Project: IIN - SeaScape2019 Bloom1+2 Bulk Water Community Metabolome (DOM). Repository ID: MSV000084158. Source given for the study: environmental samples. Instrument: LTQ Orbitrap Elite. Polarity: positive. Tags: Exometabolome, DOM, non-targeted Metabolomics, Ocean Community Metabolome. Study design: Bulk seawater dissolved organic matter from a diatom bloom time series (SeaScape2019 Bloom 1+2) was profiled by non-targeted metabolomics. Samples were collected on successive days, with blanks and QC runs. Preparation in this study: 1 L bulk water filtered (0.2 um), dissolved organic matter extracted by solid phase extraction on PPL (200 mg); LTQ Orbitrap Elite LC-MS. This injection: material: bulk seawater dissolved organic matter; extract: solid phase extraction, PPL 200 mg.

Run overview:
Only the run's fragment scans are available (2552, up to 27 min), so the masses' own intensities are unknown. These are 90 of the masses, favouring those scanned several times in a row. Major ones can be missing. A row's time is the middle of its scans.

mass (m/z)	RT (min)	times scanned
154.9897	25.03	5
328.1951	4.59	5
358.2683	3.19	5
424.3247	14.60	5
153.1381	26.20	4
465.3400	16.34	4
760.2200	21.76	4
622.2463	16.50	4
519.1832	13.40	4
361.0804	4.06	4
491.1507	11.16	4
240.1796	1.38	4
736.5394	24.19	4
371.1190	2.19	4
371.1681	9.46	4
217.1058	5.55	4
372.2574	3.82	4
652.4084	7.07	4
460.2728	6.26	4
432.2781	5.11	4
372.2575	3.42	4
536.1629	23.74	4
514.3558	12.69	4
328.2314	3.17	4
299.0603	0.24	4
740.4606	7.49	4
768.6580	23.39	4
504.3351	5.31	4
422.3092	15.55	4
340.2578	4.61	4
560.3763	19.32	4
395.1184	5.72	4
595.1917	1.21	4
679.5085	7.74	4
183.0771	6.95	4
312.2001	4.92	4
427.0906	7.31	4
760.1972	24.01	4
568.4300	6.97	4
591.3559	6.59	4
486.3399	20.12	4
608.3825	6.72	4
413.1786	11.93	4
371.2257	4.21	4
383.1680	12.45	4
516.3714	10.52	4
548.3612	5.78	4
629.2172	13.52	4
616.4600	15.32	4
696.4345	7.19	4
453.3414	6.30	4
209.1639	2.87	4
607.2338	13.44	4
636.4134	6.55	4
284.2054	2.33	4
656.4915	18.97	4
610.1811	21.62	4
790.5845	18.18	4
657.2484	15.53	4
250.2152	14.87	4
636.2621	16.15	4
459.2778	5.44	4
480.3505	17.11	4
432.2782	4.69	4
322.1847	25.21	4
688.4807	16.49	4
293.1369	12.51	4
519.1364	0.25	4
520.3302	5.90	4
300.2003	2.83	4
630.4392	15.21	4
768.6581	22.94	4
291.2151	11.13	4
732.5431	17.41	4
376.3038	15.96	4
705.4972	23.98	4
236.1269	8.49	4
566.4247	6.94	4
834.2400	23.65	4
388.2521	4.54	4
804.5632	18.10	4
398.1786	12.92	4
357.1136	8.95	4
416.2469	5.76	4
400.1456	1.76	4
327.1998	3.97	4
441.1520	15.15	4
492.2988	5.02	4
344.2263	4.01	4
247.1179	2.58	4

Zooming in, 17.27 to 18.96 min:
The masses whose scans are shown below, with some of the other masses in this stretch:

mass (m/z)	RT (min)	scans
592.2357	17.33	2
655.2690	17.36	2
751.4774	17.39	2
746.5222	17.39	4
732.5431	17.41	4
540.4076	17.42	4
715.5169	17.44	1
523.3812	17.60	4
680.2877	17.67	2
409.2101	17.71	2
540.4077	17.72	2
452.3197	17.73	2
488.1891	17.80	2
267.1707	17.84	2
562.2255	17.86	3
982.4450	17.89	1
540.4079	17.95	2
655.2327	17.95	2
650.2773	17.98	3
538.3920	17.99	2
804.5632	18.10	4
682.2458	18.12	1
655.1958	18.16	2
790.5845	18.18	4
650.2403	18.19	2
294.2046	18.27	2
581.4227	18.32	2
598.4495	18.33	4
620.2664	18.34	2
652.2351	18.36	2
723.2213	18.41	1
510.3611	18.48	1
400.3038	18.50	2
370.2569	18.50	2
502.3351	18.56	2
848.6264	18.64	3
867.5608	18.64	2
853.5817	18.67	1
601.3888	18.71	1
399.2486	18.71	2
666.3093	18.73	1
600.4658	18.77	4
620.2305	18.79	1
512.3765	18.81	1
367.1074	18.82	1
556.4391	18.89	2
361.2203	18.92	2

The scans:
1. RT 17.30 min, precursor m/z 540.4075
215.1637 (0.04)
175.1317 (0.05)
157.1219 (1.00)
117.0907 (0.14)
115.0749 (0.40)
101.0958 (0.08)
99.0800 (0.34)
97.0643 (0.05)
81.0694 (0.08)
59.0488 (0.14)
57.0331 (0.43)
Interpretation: C27H58NO9+; most likely C27H54O9 as [M+NH4]+. No structure assigned.
Structure candidates for C27H54O9 [M+NH4]+, most likely first:
- C=CCOCC(C)OCC(C)OCC(C)OCC(C)OCC(C)OCC(C)OCC(C)OCC(C)O (in silico) 0.19
- C=CCOC(C)COC(C)COC(C)COC(C)COC(C)COC(C)COC(C)COC(C)CO (in silico) 0.03
- none of these 0.78
Fragment ions:
- 215.1637 C12H23O3+
- 175.1317 C9H19O3+
- 157.1219 C9H17O2+
- 117.0907 C6H13O2+
- 115.0749 C6H11O2+
- 101.0958 C6H13O+
- 99.0800 C6H11O+
- 97.0643 C6H9O+
- 81.0694 C6H9+
- 59.0488 C3H7O+
- 57.0331 C3H5O+

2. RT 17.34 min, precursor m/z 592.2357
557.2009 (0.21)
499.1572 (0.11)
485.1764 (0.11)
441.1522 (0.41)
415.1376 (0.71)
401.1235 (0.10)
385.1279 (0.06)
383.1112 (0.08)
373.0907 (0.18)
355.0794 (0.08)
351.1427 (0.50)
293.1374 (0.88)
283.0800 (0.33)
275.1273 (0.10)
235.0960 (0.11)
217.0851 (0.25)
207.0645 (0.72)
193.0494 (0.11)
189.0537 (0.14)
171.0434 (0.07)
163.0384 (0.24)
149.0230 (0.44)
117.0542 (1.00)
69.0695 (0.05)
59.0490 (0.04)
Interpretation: C29H38NO12+; most likely C29H34O12 as [M+NH4]+. No structure assigned.
Fragment ions:
- 557.2009 C29H33O11+ loss of H2O + NH3
- 499.1572 C26H27O10+
- 441.1522 C24H25O8+
- 415.1376 C22H23O8+
- 385.1279 C21H21O7+
- 383.1112 C21H19O7+
- 373.0907 C19H17O8+
- 355.0794 C19H15O7+
- 351.1427 C18H23O7+
- 293.1374 C16H21O5+
- 283.0800 C13H15O7+
- 275.1273 C16H19O4+
- 235.0960 C13H15O4+
- 217.0851 C13H13O3+
- 207.0645 C11H11O4+
- 193.0494 C10H9O4+
- 189.0537 C11H9O3+
- 171.0434 C11H7O2+
- 163.0384 C9H7O3+
- 149.0230 C8H5O3+
- 117.0542 C5H9O3+
- 69.0695 C5H9+
- 59.0490 C3H7O+

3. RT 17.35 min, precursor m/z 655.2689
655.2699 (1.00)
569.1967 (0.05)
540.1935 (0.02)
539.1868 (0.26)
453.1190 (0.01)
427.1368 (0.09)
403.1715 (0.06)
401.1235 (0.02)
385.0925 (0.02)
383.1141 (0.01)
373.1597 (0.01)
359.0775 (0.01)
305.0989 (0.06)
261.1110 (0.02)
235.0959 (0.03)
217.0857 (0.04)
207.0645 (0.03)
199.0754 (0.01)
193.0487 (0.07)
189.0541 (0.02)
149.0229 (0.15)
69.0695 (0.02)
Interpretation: Ion formula probably C33H44NaO12+.
Fragment ions:
- 655.2699 precursor
- 569.1967 C28H34NaO11+ loss of C5H10O
- 539.1868 C27H32NaO10+
- 427.1368 C23H23O8+
- 403.1715 C20H28NaO7+
- 383.1141 C12H24NaO12+
- 373.1597 C19H26NaO6+
- 305.0989 C14H18NaO6+
- 261.1110 C15H17O4+
- 235.0959 C13H15O4+
- 217.0857 C13H13O3+
- 207.0645 C11H11O4+
- 199.0754 C13H11O2+
- 193.0487 C10H9O4+
- 189.0541 C11H9O3+
- 149.0229 C8H5O3+
- 69.0695 C5H9+

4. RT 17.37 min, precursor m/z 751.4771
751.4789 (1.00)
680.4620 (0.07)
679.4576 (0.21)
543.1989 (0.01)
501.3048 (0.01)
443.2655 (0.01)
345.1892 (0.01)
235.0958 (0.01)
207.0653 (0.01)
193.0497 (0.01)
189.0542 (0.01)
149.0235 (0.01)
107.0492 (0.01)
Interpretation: Ion formula probably C44H68N2O6P+. A better scan would help confirm this.
Fragment ions:
- 751.4789 precursor
- 679.4576 C41H64N2O4P+ loss of C3H4O2
- 443.2655 C22H40N2O5P+
- 189.0542 C11H9O3+
- 149.0235 C8H5O3+
- 107.0492 C7H7O+

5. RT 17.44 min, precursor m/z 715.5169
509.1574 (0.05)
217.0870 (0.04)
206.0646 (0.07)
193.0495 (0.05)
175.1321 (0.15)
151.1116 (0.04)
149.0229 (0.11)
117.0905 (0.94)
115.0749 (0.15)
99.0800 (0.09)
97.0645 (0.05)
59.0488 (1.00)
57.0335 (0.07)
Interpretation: [M+H]+ of C36H74O13: PPG (12), CC(O)COC(C)COC(C)COC(C)COC(C)COC(C)COC(C)COC(C)COC(C)COC(C)COC(C)COC(C)CO.
Structure candidates for C36H74O13 [M+H]+, most likely first:
- PPG (12), CC(O)COC(C)COC(C)COC(C)COC(C)COC(C)COC(C)COC(C)COC(C)COC(C)COC(C)COC(C)CO 0.92
- none of these 0.08
Fragment ions:
- 193.0495 C10H9O4+
- 175.1321 C9H19O3+
- 151.1116 C10H15O+
- 149.0229 C8H5O3+
- 117.0905 C6H13O2+
- 115.0749 C6H11O2+
- 99.0800 C6H11O+
- 97.0645 C6H9O+
- 59.0488 C3H7O+
- 57.0335 C3H5O+

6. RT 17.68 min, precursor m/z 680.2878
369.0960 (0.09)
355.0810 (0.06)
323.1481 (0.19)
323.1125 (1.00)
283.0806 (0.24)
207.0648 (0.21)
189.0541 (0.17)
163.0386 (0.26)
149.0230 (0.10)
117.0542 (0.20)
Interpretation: C33H46NO14+; most likely C33H42O14 as [M+NH4]+. No structure assigned.
Fragment ions:
- 369.0960 C20H17O7+
- 355.0810 C19H15O7+
- 323.1481 C17H23O6+
- 323.1125 C16H19O7+
- 283.0806 C13H15O7+
- 207.0648 C11H11O4+
- 189.0541 C11H9O3+
- 163.0386 C9H7O3+
- 149.0230 C8H5O3+
- 117.0542 C5H9O3+

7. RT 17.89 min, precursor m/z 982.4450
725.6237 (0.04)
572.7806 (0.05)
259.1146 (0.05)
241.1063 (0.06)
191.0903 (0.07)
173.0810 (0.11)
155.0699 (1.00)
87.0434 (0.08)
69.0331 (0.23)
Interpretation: C44H72NO23+; most likely C44H68O23 as [M+NH4]+. No structure assigned. A better scan would help confirm this.
Structure candidates for C44H68O23 [M+NH4]+, most likely first:
- CC(O)CC(=O)OC(C)CC(=O)OC(C)CC(=O)OC(C)CC(=O)OC(C)CC(=O)OC(C)CC(=O)OC(C)CC(=O)OC(C)CC(=O)OC(C)CC(=O)OC(C)CC(=O)OC(C)CC(=O)O (in silico) 0.16
- none of these 0.84
Fragment ions:
- 241.1063 C12H17O5+
- 191.0903 C8H15O5+
- 173.0810 C8H13O4+
- 155.0699 C8H11O3+
- 87.0434 C4H7O2+
- 69.0331 C4H5O+

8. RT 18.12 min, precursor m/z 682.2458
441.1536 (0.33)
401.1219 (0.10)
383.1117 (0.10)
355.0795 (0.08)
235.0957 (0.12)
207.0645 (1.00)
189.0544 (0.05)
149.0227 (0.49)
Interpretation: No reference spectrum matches. Ranked ion formulas (unconfirmed): C35H40NO13+ 0.51. If C35H40NO13+: assigned product ions: 441.1536 C24H25O8+, 401.1219 C21H21O8+, 383.1117 C21H19O7+, 355.0795 C19H15O7+, 235.0957 C13H15O4+, 207.0645 C11H11O4+, 189.0544 C11H9O3+, 149.0227 C8H5O3+.

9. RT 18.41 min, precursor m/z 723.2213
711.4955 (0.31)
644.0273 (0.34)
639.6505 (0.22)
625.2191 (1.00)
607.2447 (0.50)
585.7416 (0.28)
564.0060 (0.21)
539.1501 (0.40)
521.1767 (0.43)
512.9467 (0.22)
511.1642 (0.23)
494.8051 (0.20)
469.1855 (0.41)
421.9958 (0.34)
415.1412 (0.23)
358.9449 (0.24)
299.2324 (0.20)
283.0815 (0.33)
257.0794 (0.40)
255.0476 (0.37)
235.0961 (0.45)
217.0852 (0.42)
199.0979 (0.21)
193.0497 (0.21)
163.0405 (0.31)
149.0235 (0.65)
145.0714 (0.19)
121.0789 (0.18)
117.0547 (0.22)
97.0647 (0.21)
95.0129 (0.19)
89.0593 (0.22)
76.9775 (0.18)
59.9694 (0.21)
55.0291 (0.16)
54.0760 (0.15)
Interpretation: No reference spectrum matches. Formula: undetermined. Small ions: 117.0547 C5H9O3+, 97.0647 C6H9O+, 95.0129 C5H3O2+, 89.0593 C4H9O2+, 55.0291 C2H3N2+.

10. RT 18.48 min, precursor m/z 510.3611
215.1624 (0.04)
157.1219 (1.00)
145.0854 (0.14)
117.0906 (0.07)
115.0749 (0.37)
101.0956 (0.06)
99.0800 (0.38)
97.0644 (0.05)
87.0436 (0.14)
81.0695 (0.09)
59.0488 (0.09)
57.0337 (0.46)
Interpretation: C25H52NO9+; most likely C25H48O9 as [M+NH4]+. No structure assigned.
Fragment ions:
- 157.1219 C9H17O2+
- 145.0854 C7H13O3+
- 117.0906 C6H13O2+
- 115.0749 C6H11O2+
- 101.0956 C6H13O+
- 99.0800 C6H11O+
- 97.0644 C6H9O+
- 87.0436 C4H7O2+
- 81.0695 C6H9+
- 59.0488 C3H7O+
- 57.0337 C3H5O+

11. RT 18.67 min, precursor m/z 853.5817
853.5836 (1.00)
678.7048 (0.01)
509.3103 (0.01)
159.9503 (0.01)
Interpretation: Composition C42H86NaO15+; not identified further. Another ion of the same compound would help confirm this.

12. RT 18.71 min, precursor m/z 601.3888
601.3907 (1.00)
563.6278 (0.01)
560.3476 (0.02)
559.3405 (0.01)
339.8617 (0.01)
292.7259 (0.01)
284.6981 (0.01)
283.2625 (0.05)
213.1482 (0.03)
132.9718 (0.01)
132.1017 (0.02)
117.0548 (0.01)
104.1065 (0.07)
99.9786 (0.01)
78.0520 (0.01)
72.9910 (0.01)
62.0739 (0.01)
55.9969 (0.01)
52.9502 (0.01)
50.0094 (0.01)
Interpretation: Composition C30H58NaO10+; not identified further. Another ion of the same compound would help confirm this.

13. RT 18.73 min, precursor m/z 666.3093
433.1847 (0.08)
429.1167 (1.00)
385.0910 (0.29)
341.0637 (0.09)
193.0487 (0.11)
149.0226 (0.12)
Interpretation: Ion formula probably C33H48NO13+. Another ion of the same compound would help confirm this. Much of the strong signal is not assigned to this ion.

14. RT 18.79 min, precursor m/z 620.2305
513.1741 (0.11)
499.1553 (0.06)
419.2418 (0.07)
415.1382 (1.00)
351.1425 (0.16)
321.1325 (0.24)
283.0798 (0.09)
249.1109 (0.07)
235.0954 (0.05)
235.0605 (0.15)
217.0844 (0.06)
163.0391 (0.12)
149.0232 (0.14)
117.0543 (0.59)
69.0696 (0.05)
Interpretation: Ion formula probably C30H38NO13+.
Structure candidates for C30H34O13 [M+NH4]+, most likely first:
- COc1cc2c(c(OC)c1OC)-c1cc3c(cc1C(OC1OC4COC(C)OC4C(O)C1O)C1COC(=O)C1C2)OCO3 0.18
- none of these 0.82
Fragment ions:
- 513.1741 C27H29O10+
- 419.2418 C24H35O6+
- 415.1382 C22H23O8+
- 351.1425 C18H23O7+
- 321.1325 C17H21O6+
- 283.0798 C13H15O7+
- 249.1109 C14H17O4+
- 235.0954 C13H15O4+
- 217.0844 C13H13O3+
- 163.0391 C9H7O3+
- 149.0232 C8H5O3+
- 117.0543 C5H9O3+
- 69.0696 C5H9+

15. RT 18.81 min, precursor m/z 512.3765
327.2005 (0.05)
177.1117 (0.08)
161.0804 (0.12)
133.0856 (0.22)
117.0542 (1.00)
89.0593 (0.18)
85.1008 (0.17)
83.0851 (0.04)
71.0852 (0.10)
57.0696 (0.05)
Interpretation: Likely CCCCCCCCCCOCCOCCOCCOCCOCCOCCOCC(=O)OC or a close isomer (C25H50O9, [M+NH4]+).
Fragment ions:
- 327.2005 C14H31O8+
- 177.1117 C8H17O4+
- 161.0804 C7H13O4+
- 133.0856 C6H13O3+
- 117.0542 C5H9O3+
- 89.0593 C4H9O2+
- 85.1008 C6H13+
- 83.0851 C6H11+
- 71.0852 C5H11+
- 57.0696 C4H9+

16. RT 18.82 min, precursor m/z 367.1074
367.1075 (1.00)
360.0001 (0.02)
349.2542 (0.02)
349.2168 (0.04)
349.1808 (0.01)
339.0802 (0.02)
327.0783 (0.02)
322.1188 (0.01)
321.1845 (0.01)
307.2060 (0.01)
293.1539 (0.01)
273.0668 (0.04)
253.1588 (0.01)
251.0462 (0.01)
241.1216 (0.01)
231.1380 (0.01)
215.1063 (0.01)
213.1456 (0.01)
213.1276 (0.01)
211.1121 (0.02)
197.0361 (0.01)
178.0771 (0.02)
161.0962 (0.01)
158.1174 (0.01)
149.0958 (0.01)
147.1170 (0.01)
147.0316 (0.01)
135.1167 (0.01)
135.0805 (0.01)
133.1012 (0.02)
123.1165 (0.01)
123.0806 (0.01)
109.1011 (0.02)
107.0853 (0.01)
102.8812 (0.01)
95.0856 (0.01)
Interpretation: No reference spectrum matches. Formula: undetermined. Small ions: 158.1174 C8H16NO2+, 149.0958 C10H13O+, 135.1167 C10H15+, 135.0805 C9H11O+, 133.1012 C10H13+, 123.1165 C9H15+, 123.0806 C8H11O+, 109.1011 C8H13+, 107.0853 C8H11+, 95.0856 C7H11+.

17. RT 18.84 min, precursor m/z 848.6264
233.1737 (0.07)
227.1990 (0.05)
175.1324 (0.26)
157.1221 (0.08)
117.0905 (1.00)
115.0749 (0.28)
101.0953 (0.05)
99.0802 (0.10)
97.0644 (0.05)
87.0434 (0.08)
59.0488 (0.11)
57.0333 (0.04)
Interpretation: [M+NH4]+ of C42H86O15, probably CC(O)COC(C)COC(C)COC(C)COC(C)COC(C)COC(C)COC(C)COC(C)COC(C)COC(C)COC(C)COC(C)COC(C)CO.
Structure candidates for C42H86O15 [M+NH4]+, most likely first:
- CC(O)COC(C)COC(C)COC(C)COC(C)COC(C)COC(C)COC(C)COC(C)COC(C)COC(C)COC(C)COC(C)COC(C)CO 0.76
- none of these 0.24
Fragment ions:
- 233.1737 C12H25O4+
- 227.1990 C14H27O2+
- 175.1324 C9H19O3+
- 157.1221 C9H17O2+
- 117.0905 C6H13O2+
- 115.0749 C6H11O2+
- 101.0953 C6H13O+
- 99.0802 C6H11O+
- 97.0644 C6H9O+
- 87.0434 C4H7O2+
- 59.0488 C3H7O+
- 57.0333 C3H5O+

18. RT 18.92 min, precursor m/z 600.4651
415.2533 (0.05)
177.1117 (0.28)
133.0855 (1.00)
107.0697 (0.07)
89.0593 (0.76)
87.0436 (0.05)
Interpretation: Likely Polidocanol, CCCCCCCCCCCCOCCOCCOCCOCCOCCOCCOCCOCCOCCO or a close isomer (C30H62O10, [M+NH4]+).
Fragment ions:
- 415.2533 C18H39O10+
- 177.1117 C8H17O4+
- 133.0855 C6H13O3+
- 107.0697 C4H11O3+
- 89.0593 C4H9O2+
- 87.0436 C4H7O2+

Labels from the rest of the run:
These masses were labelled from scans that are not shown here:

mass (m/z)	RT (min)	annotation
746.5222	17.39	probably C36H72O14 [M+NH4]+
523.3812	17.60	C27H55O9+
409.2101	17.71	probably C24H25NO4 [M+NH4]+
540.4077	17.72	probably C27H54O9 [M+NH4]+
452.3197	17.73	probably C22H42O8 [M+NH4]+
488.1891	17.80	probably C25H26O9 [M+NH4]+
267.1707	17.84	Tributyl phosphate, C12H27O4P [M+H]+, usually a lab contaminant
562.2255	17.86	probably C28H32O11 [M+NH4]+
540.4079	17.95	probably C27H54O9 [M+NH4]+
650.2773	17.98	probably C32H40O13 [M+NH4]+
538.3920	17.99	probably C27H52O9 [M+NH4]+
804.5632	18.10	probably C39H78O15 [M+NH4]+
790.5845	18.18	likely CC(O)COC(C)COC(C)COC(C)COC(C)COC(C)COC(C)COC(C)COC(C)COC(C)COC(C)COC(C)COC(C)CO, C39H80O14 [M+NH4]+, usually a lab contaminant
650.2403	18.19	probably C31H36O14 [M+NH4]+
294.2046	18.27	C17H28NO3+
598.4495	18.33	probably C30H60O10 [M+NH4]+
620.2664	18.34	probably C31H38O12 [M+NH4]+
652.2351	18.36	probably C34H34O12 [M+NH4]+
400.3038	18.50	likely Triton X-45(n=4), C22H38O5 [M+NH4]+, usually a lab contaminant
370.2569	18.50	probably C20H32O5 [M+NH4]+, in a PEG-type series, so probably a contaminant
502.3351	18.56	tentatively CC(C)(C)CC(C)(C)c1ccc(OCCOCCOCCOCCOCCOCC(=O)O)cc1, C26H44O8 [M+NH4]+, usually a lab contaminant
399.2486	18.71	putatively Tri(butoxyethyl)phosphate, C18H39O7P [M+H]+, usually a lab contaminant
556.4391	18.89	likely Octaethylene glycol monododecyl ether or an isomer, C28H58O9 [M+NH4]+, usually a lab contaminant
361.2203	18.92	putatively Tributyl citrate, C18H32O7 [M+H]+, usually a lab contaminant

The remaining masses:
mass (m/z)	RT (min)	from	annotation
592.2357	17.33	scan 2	probably C29H34O12 [M+NH4]+
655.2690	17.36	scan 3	tentatively C33H44NaO12+
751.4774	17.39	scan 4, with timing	tentatively C44H68N2O6P+, though it may just be [M+Na]+ of the molecule that gives 746.5222 (C36H72O14)
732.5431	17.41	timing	probably [M+NH4]+ of the molecule that gives 715.5169 (PPG (12)), usually a lab contaminant
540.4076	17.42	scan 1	probably C27H54O9 [M+NH4]+
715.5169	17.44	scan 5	PPG (12), C36H74O13 [M+H]+, usually a lab contaminant
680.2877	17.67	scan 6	probably C33H42O14 [M+NH4]+
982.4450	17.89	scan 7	probably C44H68O23 [M+NH4]+
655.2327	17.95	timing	probably [M+Na]+ of the molecule that gives 650.2773 (C32H40O13)
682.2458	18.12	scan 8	unknown
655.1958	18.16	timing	probably [M+Na]+ of the molecule that gives 650.2403 (C31H36O14)
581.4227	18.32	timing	probably [M+H]+ of the molecule that gives 598.4495 (C30H60O10)
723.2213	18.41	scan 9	unknown
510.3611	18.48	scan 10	probably C25H48O9 [M+NH4]+
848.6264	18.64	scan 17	likely CC(O)COC(C)COC(C)COC(C)COC(C)COC(C)COC(C)COC(C)COC(C)COC(C)COC(C)COC(C)COC(C)COC(C)CO, C42H86O15 [M+NH4]+, usually a lab contaminant
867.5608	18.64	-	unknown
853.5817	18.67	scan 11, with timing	probably [M+Na]+ of the molecule that gives 848.6264 (C42H86O15), usually a lab contaminant
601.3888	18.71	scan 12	probably C30H58NaO10+
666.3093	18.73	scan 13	tentatively C33H48NO13+ (the spectrum may be mixed)
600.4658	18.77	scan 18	likely Polidocanol or an isomer, C30H62O10 [M+NH4]+, usually a lab contaminant
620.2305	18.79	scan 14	tentatively C30H38NO13+
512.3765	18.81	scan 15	likely CCCCCCCCCCOCCOCCOCCOCCOCCOCCOCC(=O)OC or an isomer, C25H50O9 [M+NH4]+, usually a lab contaminant
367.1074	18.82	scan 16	unknown

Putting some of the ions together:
- At 17.44 min, 2 masses probably come from one molecule, PPG (12) (C36H74O13), usually a lab contaminant: 715.5169 [M+H]+ and 732.5431 [M+NH4]+.
- At 17.98 min, 2 masses probably come from one molecule, C32H40O13: 650.2773 [M+NH4]+ and 655.2327 [M+Na]+.
- At 18.19 min, 2 masses probably come from one molecule, C31H36O14: 650.2403 [M+NH4]+ and 655.1958 [M+Na]+.
- At 18.33 min, 2 masses probably come from one molecule, C30H60O10: 598.4495 [M+NH4]+ and 581.4227 [M+H]+.
- At 18.64 min, 2 masses probably come from one molecule, likely CC(O)COC(C)COC(C)COC(C)COC(C)COC(C)COC(C)COC(C)COC(C)COC(C)COC(C)COC(C)COC(C)COC(C)CO (C42H86O15), usually a lab contaminant: 848.6264 [M+NH4]+ and 853.5817 [M+Na]+.